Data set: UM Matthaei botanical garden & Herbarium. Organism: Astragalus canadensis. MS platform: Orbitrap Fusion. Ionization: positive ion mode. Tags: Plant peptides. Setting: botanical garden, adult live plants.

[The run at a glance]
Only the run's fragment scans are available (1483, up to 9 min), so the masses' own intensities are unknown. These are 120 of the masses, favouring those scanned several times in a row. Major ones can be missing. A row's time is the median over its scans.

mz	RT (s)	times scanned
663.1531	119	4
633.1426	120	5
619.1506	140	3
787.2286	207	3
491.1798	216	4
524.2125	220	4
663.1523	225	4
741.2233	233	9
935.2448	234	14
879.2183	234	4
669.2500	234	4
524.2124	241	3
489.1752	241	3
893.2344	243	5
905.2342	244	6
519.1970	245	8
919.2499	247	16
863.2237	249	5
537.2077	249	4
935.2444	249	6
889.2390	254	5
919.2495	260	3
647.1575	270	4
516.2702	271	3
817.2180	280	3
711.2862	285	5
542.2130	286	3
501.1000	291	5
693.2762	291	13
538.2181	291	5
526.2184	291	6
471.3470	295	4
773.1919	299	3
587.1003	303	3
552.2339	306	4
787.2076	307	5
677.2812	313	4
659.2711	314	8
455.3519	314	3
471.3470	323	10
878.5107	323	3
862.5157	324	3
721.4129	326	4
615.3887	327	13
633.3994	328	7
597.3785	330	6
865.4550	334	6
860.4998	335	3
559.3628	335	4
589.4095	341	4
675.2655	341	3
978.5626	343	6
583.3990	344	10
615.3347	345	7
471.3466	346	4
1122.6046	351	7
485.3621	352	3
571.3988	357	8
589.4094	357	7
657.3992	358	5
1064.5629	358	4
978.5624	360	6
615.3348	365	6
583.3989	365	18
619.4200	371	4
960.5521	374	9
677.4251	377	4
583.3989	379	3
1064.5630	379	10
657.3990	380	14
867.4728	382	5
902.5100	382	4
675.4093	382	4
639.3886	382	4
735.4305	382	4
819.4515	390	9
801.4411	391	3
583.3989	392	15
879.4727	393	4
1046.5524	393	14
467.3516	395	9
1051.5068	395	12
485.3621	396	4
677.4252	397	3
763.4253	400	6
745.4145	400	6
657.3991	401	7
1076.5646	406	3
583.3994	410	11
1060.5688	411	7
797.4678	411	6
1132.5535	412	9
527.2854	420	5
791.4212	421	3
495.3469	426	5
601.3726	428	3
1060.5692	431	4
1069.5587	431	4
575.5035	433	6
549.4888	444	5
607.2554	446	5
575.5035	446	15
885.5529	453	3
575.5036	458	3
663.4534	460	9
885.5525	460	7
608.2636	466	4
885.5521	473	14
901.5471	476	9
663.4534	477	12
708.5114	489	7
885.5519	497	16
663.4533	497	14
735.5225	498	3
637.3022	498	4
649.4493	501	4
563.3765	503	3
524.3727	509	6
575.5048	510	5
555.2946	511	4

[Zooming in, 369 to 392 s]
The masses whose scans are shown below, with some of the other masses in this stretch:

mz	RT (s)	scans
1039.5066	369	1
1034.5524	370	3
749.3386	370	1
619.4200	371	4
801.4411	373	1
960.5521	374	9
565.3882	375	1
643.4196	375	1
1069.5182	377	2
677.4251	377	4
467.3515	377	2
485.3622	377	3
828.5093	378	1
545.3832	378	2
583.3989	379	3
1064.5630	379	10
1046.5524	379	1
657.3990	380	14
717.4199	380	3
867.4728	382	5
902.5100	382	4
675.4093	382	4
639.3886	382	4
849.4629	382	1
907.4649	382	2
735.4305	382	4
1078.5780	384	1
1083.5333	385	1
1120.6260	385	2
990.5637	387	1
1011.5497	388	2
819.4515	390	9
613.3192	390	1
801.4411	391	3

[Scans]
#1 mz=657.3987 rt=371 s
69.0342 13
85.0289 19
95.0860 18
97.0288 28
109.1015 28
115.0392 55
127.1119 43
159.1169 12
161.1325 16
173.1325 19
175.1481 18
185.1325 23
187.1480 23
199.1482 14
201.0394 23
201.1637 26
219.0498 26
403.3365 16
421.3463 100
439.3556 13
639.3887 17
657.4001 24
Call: Best ion formula, uncertain: C38H57O9+. Confidence 0.82.
Peak assignments: 657.4001 precursor | 639.3887 C38H55O8+ (loss of H2O) | 421.3463 C30H45O+ | 403.3365 C30H43+ | 219.0498 C8H11O7+ | 201.1637 C15H21+ | 201.0394 C8H9O6+ | 199.1482 C15H19+ | 187.1480 C14H19+ | 185.1325 C14H17+ | 175.1481 C13H19+ | 173.1325 C13H17+ | 161.1325 C12H17+ | 159.1169 C12H15+ | 127.1119 C8H15O+ | 115.0392 C5H7O3+ | 109.1015 C8H13+ | 97.0288 C5H5O2+ | 95.0860 C7H11+ | 85.0289 C4H5O2+ | 69.0342 C4H5O+

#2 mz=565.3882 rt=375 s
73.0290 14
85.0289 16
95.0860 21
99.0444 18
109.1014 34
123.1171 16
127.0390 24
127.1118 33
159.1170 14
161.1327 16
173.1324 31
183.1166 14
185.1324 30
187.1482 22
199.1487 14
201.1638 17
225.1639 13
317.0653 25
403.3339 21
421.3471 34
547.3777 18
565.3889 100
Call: C36H53O5+; most likely C36H52O5 as [M+H]+. No structure assigned. A better scan would help confirm this. Confidence 0.74.
Peak assignments: 565.3889 precursor | 547.3777 C36H51O4+ (loss of H2O) | 421.3471 C30H45O+ | 225.1639 C17H21+ | 201.1638 C15H21+ | 199.1487 C15H19+ | 187.1482 C14H19+ | 185.1324 C14H17+ | 183.1166 C14H15+ | 173.1324 C13H17+ | 161.1327 C12H17+ | 159.1170 C12H15+ | 127.1118 C8H15O+ | 127.0390 C6H7O3+ | 109.1014 C8H13+ | 99.0444 C5H7O2+ | 95.0860 C7H11+ | 85.0289 C4H5O2+ | 73.0290 C3H5O2+

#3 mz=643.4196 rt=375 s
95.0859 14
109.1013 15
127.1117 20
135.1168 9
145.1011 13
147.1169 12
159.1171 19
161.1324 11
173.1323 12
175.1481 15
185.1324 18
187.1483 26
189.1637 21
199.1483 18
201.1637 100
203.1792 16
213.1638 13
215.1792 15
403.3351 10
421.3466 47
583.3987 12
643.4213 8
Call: Best ion formula, uncertain: C38H59O8+. Confidence 0.88.
Peak assignments: 643.4213 precursor | 583.3987 C36H55O6+ (loss of C2H4O2) | 421.3466 C30H45O+ | 403.3351 C30H43+ | 215.1792 C16H23+ | 213.1638 C16H21+ | 203.1792 C15H23+ | 201.1637 C15H21+ | 199.1483 C15H19+ | 189.1637 C14H21+ | 187.1483 C14H19+ | 185.1324 C14H17+ | 175.1481 C13H19+ | 173.1323 C13H17+ | 161.1324 C12H17+ | 159.1171 C12H15+ | 147.1169 C11H15+ | 145.1011 C11H13+ | 135.1168 C10H15+ | 127.1117 C8H15O+ | 109.1013 C8H13+ | 95.0859 C7H11+

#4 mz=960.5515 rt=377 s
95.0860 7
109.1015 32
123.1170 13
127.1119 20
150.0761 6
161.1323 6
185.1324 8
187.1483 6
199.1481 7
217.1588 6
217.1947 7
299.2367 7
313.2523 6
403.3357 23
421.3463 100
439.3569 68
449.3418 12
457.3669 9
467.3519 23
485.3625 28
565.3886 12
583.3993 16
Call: C48H82NO18+; most likely C48H78O18 as [M+NH4]+. No structure assigned. Confidence 0.97.
Peak assignments: 583.3993 C36H55O6+ | 485.3625 C31H49O4+ | 467.3519 C31H47O3+ | 457.3669 C30H49O3+ | 449.3418 C31H45O2+ | 439.3569 C30H47O2+ | 421.3463 C30H45O+ | 403.3357 C30H43+ | 313.2523 C22H33O+ | 299.2367 C21H31O+ | 217.1947 C16H25+ | 217.1588 C15H21O+ | 199.1481 C15H19+ | 187.1483 C14H19+ | 185.1324 C14H17+ | 161.1323 C12H17+ | 150.0761 C5H12NO4+ | 127.1119 C8H15O+ | 109.1015 C8H13+ | 95.0860 C7H11+

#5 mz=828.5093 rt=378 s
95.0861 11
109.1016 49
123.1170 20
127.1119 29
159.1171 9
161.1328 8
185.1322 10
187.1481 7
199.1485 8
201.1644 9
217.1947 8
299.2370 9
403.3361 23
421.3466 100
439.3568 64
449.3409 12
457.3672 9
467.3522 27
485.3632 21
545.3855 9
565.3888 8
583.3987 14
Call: C43H74NO14+; most likely C43H70O14 as [M+NH4]+. No structure assigned. Confidence 0.98.
Peak assignments: 545.3855 C33H53O6+ | 485.3632 C31H49O4+ | 467.3522 C31H47O3+ | 457.3672 C30H49O3+ | 449.3409 C31H45O2+ | 439.3568 C30H47O2+ | 421.3466 C30H45O+ | 403.3361 C30H43+ | 299.2370 C21H31O+ | 217.1947 C16H25+ | 201.1644 C15H21+ | 199.1485 C15H19+ | 187.1481 C14H19+ | 185.1322 C14H17+ | 161.1328 C12H17+ | 159.1171 C12H15+ | 127.1119 C8H15O+ | 109.1016 C8H13+ | 95.0861 C7H11+

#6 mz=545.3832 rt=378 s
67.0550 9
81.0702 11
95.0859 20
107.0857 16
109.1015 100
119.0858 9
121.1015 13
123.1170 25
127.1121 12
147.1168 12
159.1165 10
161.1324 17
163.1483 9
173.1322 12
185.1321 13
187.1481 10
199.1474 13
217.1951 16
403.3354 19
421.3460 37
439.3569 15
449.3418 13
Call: The ion is C33H53O6+. Confidence 0.94.
Peak assignments: 449.3418 C31H45O2+ | 439.3569 C30H47O2+ | 421.3460 C30H45O+ | 403.3354 C30H43+ | 217.1951 C16H25+ | 187.1481 C14H19+ | 185.1321 C14H17+ | 173.1322 C13H17+ | 163.1483 C12H19+ | 161.1324 C12H17+ | 159.1165 C12H15+ | 147.1168 C11H15+ | 127.1121 C8H15O+ | 121.1015 C9H13+ | 119.0858 C9H11+ | 109.1015 C8H13+ | 107.0857 C8H11+ | 95.0859 C7H11+ | 81.0702 C6H9+ | 67.0550 C5H7+

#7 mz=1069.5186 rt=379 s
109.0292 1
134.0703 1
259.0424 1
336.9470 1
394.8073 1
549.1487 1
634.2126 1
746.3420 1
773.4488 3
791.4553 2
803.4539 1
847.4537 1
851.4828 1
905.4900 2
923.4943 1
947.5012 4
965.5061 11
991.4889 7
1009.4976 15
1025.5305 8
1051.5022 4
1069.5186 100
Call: C51H82NaO22+; most likely C51H82O22 as [M+Na]+. No structure assigned. Another ion of the same compound would help confirm this. Confidence 0.92.
Peak assignments: 1069.5186 precursor | 1025.5305 C50H82NaO20+ (loss of CO2) | 1009.4976 C49H78NaO20+ (loss of C2H4O2) | 965.5061 C48H78NaO18+ | 803.4539 C42H68NaO13+ | 791.4553 C41H68NaO13+ | 259.0424 C8H12NaO8+ | 109.0292 C6H5O2+

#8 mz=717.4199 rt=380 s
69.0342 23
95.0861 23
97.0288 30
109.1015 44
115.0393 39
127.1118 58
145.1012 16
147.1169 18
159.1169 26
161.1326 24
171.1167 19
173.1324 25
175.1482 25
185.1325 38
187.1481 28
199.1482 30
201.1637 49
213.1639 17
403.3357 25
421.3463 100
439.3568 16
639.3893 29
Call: Best ion formula, uncertain: C40H61O11+. Confidence 0.77.
Peak assignments: 639.3893 C38H55O8+ (loss of C2H6O3) | 439.3568 C30H47O2+ | 421.3463 C30H45O+ | 403.3357 C30H43+ | 213.1639 C16H21+ | 201.1637 C15H21+ | 199.1482 C15H19+ | 187.1481 C14H19+ | 185.1325 C14H17+ | 175.1482 C13H19+ | 173.1324 C13H17+ | 171.1167 C13H15+ | 161.1326 C12H17+ | 159.1169 C12H15+ | 147.1169 C11H15+ | 145.1012 C11H13+ | 127.1118 C8H15O+ | 115.0393 C5H7O3+ | 109.1015 C8H13+ | 97.0288 C5H5O2+ | 95.0861 C7H11+ | 69.0342 C4H5O+

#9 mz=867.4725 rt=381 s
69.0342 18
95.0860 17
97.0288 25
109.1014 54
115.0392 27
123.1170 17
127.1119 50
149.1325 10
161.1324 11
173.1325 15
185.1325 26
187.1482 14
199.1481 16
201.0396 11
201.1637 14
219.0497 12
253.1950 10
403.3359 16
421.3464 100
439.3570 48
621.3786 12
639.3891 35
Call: C45H71O16+; most likely C45H70O16 as [M+H]+. No structure assigned. Confidence 0.85.
Peak assignments: 639.3891 C38H55O8+ | 439.3570 C30H47O2+ | 421.3464 C30H45O+ | 403.3359 C30H43+ | 253.1950 C19H25+ | 219.0497 C8H11O7+ | 201.1637 C15H21+ | 201.0396 C8H9O6+ | 199.1481 C15H19+ | 187.1482 C14H19+ | 185.1325 C14H17+ | 173.1325 C13H17+ | 161.1324 C12H17+ | 149.1325 C11H17+ | 127.1119 C8H15O+ | 115.0392 C5H7O3+ | 109.1014 C8H13+ | 97.0288 C5H5O2+ | 95.0860 C7H11+ | 69.0342 C4H5O+

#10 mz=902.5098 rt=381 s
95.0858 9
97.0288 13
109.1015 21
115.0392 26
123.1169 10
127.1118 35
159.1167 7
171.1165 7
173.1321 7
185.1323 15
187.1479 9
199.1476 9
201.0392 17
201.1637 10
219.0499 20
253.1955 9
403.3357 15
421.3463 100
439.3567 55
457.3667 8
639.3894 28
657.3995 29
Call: C45H76NO17+; most likely C45H72O17 as [M+NH4]+. No structure assigned. Confidence 0.99.
Peak assignments: 457.3667 C30H49O3+ | 439.3567 C30H47O2+ | 421.3463 C30H45O+ | 403.3357 C30H43+ | 253.1955 C19H25+ | 219.0499 C8H11O7+ | 201.1637 C15H21+ | 201.0392 C8H9O6+ | 199.1476 C15H19+ | 187.1479 C14H19+ | 185.1323 C14H17+ | 173.1321 C13H17+ | 171.1165 C13H15+ | 159.1167 C12H15+ | 127.1118 C8H15O+ | 115.0392 C5H7O3+ | 109.1015 C8H13+ | 97.0288 C5H5O2+ | 95.0858 C7H11+

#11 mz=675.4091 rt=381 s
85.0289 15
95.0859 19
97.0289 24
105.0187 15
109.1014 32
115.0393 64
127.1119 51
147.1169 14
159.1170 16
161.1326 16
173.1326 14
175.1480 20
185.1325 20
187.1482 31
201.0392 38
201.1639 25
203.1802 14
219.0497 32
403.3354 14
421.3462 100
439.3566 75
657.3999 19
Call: The ion is C38H59O10+. Confidence 0.99.
Peak assignments: 657.3999 C38H57O9+ (loss of H2O) | 439.3566 C30H47O2+ | 421.3462 C30H45O+ | 403.3354 C30H43+ | 219.0497 C8H11O7+ | 203.1802 C15H23+ | 201.1639 C15H21+ | 201.0392 C8H9O6+ | 187.1482 C14H19+ | 185.1325 C14H17+ | 175.1480 C13H19+ | 173.1326 C13H17+ | 161.1326 C12H17+ | 159.1170 C12H15+ | 147.1169 C11H15+ | 127.1119 C8H15O+ | 115.0393 C5H7O3+ | 109.1014 C8H13+ | 105.0187 C3H5O4+ | 97.0289 C5H5O2+ | 95.0859 C7H11+ | 85.0289 C4H5O2+

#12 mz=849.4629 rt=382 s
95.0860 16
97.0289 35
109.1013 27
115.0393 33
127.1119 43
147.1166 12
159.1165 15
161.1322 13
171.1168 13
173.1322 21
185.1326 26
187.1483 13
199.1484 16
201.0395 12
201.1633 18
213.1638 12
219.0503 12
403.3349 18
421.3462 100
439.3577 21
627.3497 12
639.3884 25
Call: Elutes with scan 9, and the two masses fit one molecule, C45H70O16, as [M+H]+ there and [M+H-H2O]+ here. Without that clue: Best ion formula, uncertain: C43H70NaO15+. Another ion of the same compound would help confirm this. Confidence 0.53.
Peak assignments: 639.3884 C36H56NaO8+ | 627.3497 C34H52NaO9+ | 219.0503 C8H11O7+ | 213.1638 C16H21+ | 201.1633 C15H21+ | 201.0395 C8H9O6+ | 199.1484 C15H19+ | 187.1483 C14H19+ | 185.1326 C14H17+ | 173.1322 C13H17+ | 171.1168 C13H15+ | 161.1322 C12H17+ | 159.1165 C12H15+ | 147.1166 C11H15+ | 127.1119 C8H15O+ | 115.0393 C5H7O3+ | 109.1013 C8H13+ | 97.0289 C5H5O2+ | 95.0860 C7H11+

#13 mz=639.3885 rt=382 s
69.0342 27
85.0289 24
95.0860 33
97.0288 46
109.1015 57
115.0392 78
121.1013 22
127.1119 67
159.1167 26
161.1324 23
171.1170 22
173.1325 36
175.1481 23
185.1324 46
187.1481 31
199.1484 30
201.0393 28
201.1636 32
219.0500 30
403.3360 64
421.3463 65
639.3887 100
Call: Best ion formula, uncertain: C38H55O8+. Confidence 0.87.
Peak assignments: 639.3887 precursor | 421.3463 C30H45O+ | 403.3360 C30H43+ | 219.0500 C8H11O7+ | 201.1636 C15H21+ | 201.0393 C8H9O6+ | 199.1484 C15H19+ | 187.1481 C14H19+ | 185.1324 C14H17+ | 175.1481 C13H19+ | 173.1325 C13H17+ | 171.1170 C13H15+ | 161.1324 C12H17+ | 159.1167 C12H15+ | 127.1119 C8H15O+ | 121.1013 C9H13+ | 115.0392 C5H7O3+ | 109.1015 C8H13+ | 97.0288 C5H5O2+ | 95.0860 C7H11+ | 85.0289 C4H5O2+ | 69.0342 C4H5O+

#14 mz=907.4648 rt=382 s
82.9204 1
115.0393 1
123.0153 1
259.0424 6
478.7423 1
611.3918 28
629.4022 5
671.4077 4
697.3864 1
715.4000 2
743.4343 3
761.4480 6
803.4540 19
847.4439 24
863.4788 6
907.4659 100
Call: Appears at about the same time as scan 10, and the two masses fit one molecule, C45H72O17, as [M+NH4]+ there and [M+Na]+ here. So this ion is probably C45H72NaO17+.
Peak assignments: 907.4659 precursor | 863.4788 C44H72NaO15+ (loss of CO2) | 847.4439 C43H68NaO15+ (loss of C2H4O2) | 803.4540 C42H68NaO13+ | 743.4343 C40H64NaO11+ | 629.4022 C35H58NaO8+ | 611.3918 C35H56NaO7+ | 259.0424 C8H12NaO8+

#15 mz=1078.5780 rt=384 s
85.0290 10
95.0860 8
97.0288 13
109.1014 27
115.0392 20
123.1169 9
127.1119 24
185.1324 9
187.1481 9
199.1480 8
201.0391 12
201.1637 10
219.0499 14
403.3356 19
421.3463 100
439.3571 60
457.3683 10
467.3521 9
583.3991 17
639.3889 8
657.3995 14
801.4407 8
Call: C52H88NO22+; most likely C52H84O22 as [M+NH4]+. No structure assigned. Confidence 0.94.
Peak assignments: 657.3995 C38H57O9+ | 467.3521 C31H47O3+ | 457.3683 C30H49O3+ | 439.3571 C30H47O2+ | 421.3463 C30H45O+ | 403.3356 C30H43+ | 219.0499 C8H11O7+ | 201.1637 C15H21+ | 201.0391 C8H9O6+ | 199.1480 C15H19+ | 187.1481 C14H19+ | 185.1324 C14H17+ | 127.1119 C8H15O+ | 115.0392 C5H7O3+ | 109.1014 C8H13+ | 97.0288 C5H5O2+ | 95.0860 C7H11+ | 85.0290 C4H5O2+

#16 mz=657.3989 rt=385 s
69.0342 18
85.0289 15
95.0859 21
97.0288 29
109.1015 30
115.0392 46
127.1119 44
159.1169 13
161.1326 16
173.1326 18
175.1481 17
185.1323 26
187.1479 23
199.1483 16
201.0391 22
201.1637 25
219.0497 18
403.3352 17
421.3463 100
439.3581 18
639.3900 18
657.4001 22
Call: Best ion formula, uncertain: C38H57O9+. Confidence 0.82.
Peak assignments: 657.4001 precursor | 639.3900 C38H55O8+ (loss of H2O) | 439.3581 C30H47O2+ | 421.3463 C30H45O+ | 403.3352 C30H43+ | 219.0497 C8H11O7+ | 201.1637 C15H21+ | 201.0391 C8H9O6+ | 199.1483 C15H19+ | 187.1479 C14H19+ | 185.1323 C14H17+ | 175.1481 C13H19+ | 173.1326 C13H17+ | 161.1326 C12H17+ | 159.1169 C12H15+ | 127.1119 C8H15O+ | 115.0392 C5H7O3+ | 109.1015 C8H13+ | 97.0288 C5H5O2+ | 95.0859 C7H11+ | 85.0289 C4H5O2+ | 69.0342 C4H5O+

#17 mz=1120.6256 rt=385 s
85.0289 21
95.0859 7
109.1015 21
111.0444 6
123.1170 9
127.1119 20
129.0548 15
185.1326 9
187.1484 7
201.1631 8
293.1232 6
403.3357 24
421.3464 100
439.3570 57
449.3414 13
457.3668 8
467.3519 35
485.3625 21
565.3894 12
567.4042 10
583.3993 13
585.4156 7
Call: C55H94NO22+; most likely C55H90O22 as [M+NH4]+. No structure assigned. Confidence 0.84.
Peak assignments: 485.3625 C31H49O4+ | 467.3519 C31H47O3+ | 457.3668 C30H49O3+ | 449.3414 C31H45O2+ | 439.3570 C30H47O2+ | 421.3464 C30H45O+ | 403.3357 C30H43+ | 293.1232 C12H21O8+ | 187.1484 C14H19+ | 185.1326 C14H17+ | 129.0548 C6H9O3+ | 127.1119 C8H15O+ | 111.0444 C6H7O2+ | 109.1015 C8H13+ | 95.0859 C7H11+ | 85.0289 C4H5O2+

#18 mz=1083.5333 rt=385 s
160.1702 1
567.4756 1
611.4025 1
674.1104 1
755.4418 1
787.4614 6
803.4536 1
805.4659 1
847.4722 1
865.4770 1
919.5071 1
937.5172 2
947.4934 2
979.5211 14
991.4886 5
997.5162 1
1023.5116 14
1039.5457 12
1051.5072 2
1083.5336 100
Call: Comes out with scan 15, and the two masses fit one molecule, C52H84O22, as [M+NH4]+ there and [M+Na]+ here. So this ion is probably C52H84NaO22+.
Peak assignments: 1083.5336 precursor | 1051.5072 C51H80NaO21+ (loss of CH4O) | 1039.5457 C51H84NaO20+ (loss of CO2) | 1023.5116 C50H80NaO20+ (loss of C2H4O2) | 803.4536 C42H68NaO13+ | 611.4025 C30H59O12+

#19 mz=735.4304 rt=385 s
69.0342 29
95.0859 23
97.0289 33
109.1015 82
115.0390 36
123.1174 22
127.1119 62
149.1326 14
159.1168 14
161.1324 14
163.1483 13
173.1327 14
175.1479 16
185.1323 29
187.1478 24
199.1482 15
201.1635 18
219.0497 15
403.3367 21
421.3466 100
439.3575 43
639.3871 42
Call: The ion is C40H63O12+. Confidence 0.98.
Peak assignments: 439.3575 C30H47O2+ | 421.3466 C30H45O+ | 403.3367 C30H43+ | 219.0497 C8H11O7+ | 201.1635 C15H21+ | 199.1482 C15H19+ | 187.1478 C14H19+ | 185.1323 C14H17+ | 175.1479 C13H19+ | 173.1327 C13H17+ | 163.1483 C12H19+ | 161.1324 C12H17+ | 159.1168 C12H15+ | 149.1326 C11H17+ | 127.1119 C8H15O+ | 115.0390 C5H7O3+ | 109.1015 C8H13+ | 97.0289 C5H5O2+ | 95.0859 C7H11+ | 69.0342 C4H5O+

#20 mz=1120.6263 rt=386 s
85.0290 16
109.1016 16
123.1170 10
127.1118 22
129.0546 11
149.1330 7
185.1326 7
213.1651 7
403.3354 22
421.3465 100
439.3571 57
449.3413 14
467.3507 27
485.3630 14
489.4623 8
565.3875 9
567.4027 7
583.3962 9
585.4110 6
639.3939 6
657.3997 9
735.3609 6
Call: C55H94NO22+; most likely C55H90O22 as [M+NH4]+. No structure assigned. Confidence 0.86.
Peak assignments: 657.3997 C38H57O9+ | 639.3939 C31H59O13+ | 485.3630 C31H49O4+ | 449.3413 C31H45O2+ | 439.3571 C30H47O2+ | 421.3465 C30H45O+ | 403.3354 C30H43+ | 213.1651 C16H21+ | 185.1326 C14H17+ | 149.1330 C11H17+ | 129.0546 C6H9O3+ | 127.1118 C8H15O+ | 109.1016 C8H13+ | 85.0290 C4H5O2+

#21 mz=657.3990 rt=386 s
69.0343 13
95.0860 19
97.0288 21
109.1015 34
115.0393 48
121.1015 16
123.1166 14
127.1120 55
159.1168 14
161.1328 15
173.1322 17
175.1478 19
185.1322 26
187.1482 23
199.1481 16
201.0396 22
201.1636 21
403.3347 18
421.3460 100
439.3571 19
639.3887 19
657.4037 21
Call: Best ion formula, uncertain: C38H57O9+. Confidence 0.82.
Peak assignments: 657.4037 precursor | 639.3887 C38H55O8+ (loss of H2O) | 439.3571 C30H47O2+ | 421.3460 C30H45O+ | 201.1636 C15H21+ | 201.0396 C8H9O6+ | 199.1481 C15H19+ | 187.1482 C14H19+ | 185.1322 C14H17+ | 175.1478 C13H19+ | 173.1322 C13H17+ | 161.1328 C12H17+ | 159.1168 C12H15+ | 127.1120 C8H15O+ | 121.1015 C9H13+ | 115.0393 C5H7O3+ | 109.1015 C8H13+ | 97.0288 C5H5O2+ | 95.0860 C7H11+ | 69.0343 C4H5O+

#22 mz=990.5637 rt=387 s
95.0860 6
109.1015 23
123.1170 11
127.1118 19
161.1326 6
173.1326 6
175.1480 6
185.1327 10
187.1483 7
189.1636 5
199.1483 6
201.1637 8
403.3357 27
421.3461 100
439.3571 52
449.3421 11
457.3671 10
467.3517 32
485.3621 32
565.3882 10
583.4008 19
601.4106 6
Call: C49H84NO19+; most likely C49H80O19 as [M+NH4]+. No structure assigned. Confidence 0.96.
Peak assignments: 601.4106 C36H57O7+ | 583.4008 C36H55O6+ | 485.3621 C31H49O4+ | 467.3517 C31H47O3+ | 457.3671 C30H49O3+ | 449.3421 C31H45O2+ | 439.3571 C30H47O2+ | 421.3461 C30H45O+ | 403.3357 C30H43+ | 201.1637 C15H21+ | 199.1483 C15H19+ | 189.1636 C14H21+ | 187.1483 C14H19+ | 185.1327 C14H17+ | 175.1480 C13H19+ | 173.1326 C13H17+ | 161.1326 C12H17+ | 127.1118 C8H15O+ | 109.1015 C8H13+ | 95.0860 C7H11+

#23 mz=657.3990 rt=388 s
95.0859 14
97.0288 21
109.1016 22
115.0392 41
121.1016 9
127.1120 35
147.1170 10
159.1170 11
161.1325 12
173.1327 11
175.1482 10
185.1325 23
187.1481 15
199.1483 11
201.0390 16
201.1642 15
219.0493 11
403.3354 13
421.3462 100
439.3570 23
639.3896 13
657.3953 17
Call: Best ion formula, uncertain: C38H57O9+. Confidence 0.82.
Peak assignments: 657.3953 precursor | 639.3896 C38H55O8+ (loss of H2O) | 439.3570 C30H47O2+ | 421.3462 C30H45O+ | 403.3354 C30H43+ | 201.1642 C15H21+ | 201.0390 C8H9O6+ | 199.1483 C15H19+ | 187.1481 C14H19+ | 185.1325 C14H17+ | 175.1482 C13H19+ | 173.1327 C13H17+ | 161.1325 C12H17+ | 159.1170 C12H15+ | 147.1170 C11H15+ | 127.1120 C8H15O+ | 121.1016 C9H13+ | 115.0392 C5H7O3+ | 109.1016 C8H13+ | 97.0288 C5H5O2+ | 95.0859 C7H11+

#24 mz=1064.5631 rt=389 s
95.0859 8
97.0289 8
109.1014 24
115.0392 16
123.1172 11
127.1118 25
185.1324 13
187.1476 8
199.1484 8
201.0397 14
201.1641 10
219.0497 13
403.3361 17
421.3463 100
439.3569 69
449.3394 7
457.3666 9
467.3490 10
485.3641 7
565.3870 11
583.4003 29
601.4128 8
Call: Appears at about the same time as scan 7, and the two masses fit one molecule, C51H82O22, as [M+Na]+ there and [M+NH4]+ here. The ion is then C51H86NO22+.
Peak assignments: 601.4128 C36H57O7+ | 485.3641 C31H49O4+ | 457.3666 C30H49O3+ | 439.3569 C30H47O2+ | 421.3463 C30H45O+ | 403.3361 C30H43+ | 219.0497 C8H11O7+ | 201.1641 C15H21+ | 201.0397 C8H9O6+ | 199.1484 C15H19+ | 185.1324 C14H17+ | 127.1118 C8H15O+ | 115.0392 C5H7O3+ | 109.1014 C8H13+ | 97.0289 C5H5O2+ | 95.0859 C7H11+

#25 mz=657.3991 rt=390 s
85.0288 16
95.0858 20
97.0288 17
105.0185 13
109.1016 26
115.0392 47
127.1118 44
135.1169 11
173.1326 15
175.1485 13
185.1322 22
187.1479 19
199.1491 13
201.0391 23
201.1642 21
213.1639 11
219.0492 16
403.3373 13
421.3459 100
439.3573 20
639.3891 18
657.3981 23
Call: Best ion formula, uncertain: C38H57O9+. Confidence 0.82.
Peak assignments: 657.3981 precursor | 639.3891 C38H55O8+ (loss of H2O) | 439.3573 C30H47O2+ | 421.3459 C30H45O+ | 403.3373 C30H43+ | 213.1639 C16H21+ | 201.1642 C15H21+ | 201.0391 C8H9O6+ | 199.1491 C15H19+ | 187.1479 C14H19+ | 185.1322 C14H17+ | 175.1485 C13H19+ | 173.1326 C13H17+ | 135.1169 C10H15+ | 127.1118 C8H15O+ | 115.0392 C5H7O3+ | 109.1016 C8H13+ | 105.0185 C3H5O4+ | 97.0288 C5H5O2+ | 95.0858 C7H11+ | 85.0288 C4H5O2+

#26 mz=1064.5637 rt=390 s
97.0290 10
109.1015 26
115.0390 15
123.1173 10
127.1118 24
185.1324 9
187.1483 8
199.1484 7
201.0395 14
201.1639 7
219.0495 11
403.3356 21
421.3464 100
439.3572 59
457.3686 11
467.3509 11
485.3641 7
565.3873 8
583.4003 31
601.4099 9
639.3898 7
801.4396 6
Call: Comes out with scan 7, and the two masses fit one molecule, C51H82O22, as [M+Na]+ there and [M+NH4]+ here. The ion is then C51H86NO22+.
Peak assignments: 601.4099 C36H57O7+ | 485.3641 C31H49O4+ | 467.3509 C31H47O3+ | 457.3686 C30H49O3+ | 439.3572 C30H47O2+ | 421.3464 C30H45O+ | 403.3356 C30H43+ | 219.0495 C8H11O7+ | 201.1639 C15H21+ | 201.0395 C8H9O6+ | 199.1484 C15H19+ | 187.1483 C14H19+ | 185.1324 C14H17+ | 127.1118 C8H15O+ | 115.0390 C5H7O3+ | 109.1015 C8H13+ | 97.0290 C5H5O2+

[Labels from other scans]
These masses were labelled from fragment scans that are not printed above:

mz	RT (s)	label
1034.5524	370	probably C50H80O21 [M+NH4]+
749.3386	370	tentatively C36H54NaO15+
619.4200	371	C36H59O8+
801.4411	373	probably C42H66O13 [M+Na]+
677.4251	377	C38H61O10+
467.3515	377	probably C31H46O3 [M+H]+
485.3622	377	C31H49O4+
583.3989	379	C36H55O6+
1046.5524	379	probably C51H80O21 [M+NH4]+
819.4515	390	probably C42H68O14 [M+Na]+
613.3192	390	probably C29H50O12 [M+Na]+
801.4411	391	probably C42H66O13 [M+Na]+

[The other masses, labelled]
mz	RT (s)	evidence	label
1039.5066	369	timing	probably [M+Na]+ of the molecule that gives 1034.5524 (C50H80O21)
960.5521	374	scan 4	probably C48H78O18 [M+NH4]+
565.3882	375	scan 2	probably C36H52O5 [M+H]+
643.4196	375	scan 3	tentatively C38H59O8+
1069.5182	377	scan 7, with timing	probably [M+Na]+ of the molecule that gives 1064.5630 (C51H82O22)
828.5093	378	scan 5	probably C43H70O14 [M+NH4]+
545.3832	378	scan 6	C33H53O6+
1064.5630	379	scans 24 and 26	probably C51H82O22 [M+NH4]+
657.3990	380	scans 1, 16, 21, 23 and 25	tentatively C38H57O9+
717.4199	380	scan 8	tentatively C40H61O11+
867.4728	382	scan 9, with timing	probably [M+H-H2O]+ of the molecule that gives 902.5100 (C45H72O17)
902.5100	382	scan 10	probably C45H72O17 [M+NH4]+
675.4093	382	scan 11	C38H59O10+
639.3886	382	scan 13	tentatively C38H55O8+
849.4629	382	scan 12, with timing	tentatively C43H70NaO15+, though it may just be [M+H-H2O]+ of the molecule that gives 867.4728 (C45H70O16)
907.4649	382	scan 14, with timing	probably [M+Na]+ of the molecule that gives 902.5100 (C45H72O17)
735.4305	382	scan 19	C40H63O12+
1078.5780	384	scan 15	probably C52H84O22 [M+NH4]+
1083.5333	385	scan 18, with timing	probably [M+Na]+ of the molecule that gives 1078.5780 (C52H84O22)
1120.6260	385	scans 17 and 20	probably C55H90O22 [M+NH4]+
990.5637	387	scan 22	probably C49H80O19 [M+NH4]+
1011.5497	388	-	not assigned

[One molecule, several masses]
- At 370 s, 2 masses probably come from one molecule, C50H80O21: 1034.5524 [M+NH4]+ and 1039.5066 [M+Na]+.
- At 379 s, 2 masses probably come from one molecule, C51H82O22: 1064.5630 [M+NH4]+ and 1069.5182 [M+Na]+.
- At 382 s, 3 masses probably come from one molecule, C45H72O17: 902.5100 [M+NH4]+, 907.4649 [M+Na]+ and 867.4728 [M+H-H2O]+.
- At 384 s, 2 masses probably come from one molecule, C52H84O22: 1078.5780 [M+NH4]+ and 1083.5333 [M+Na]+.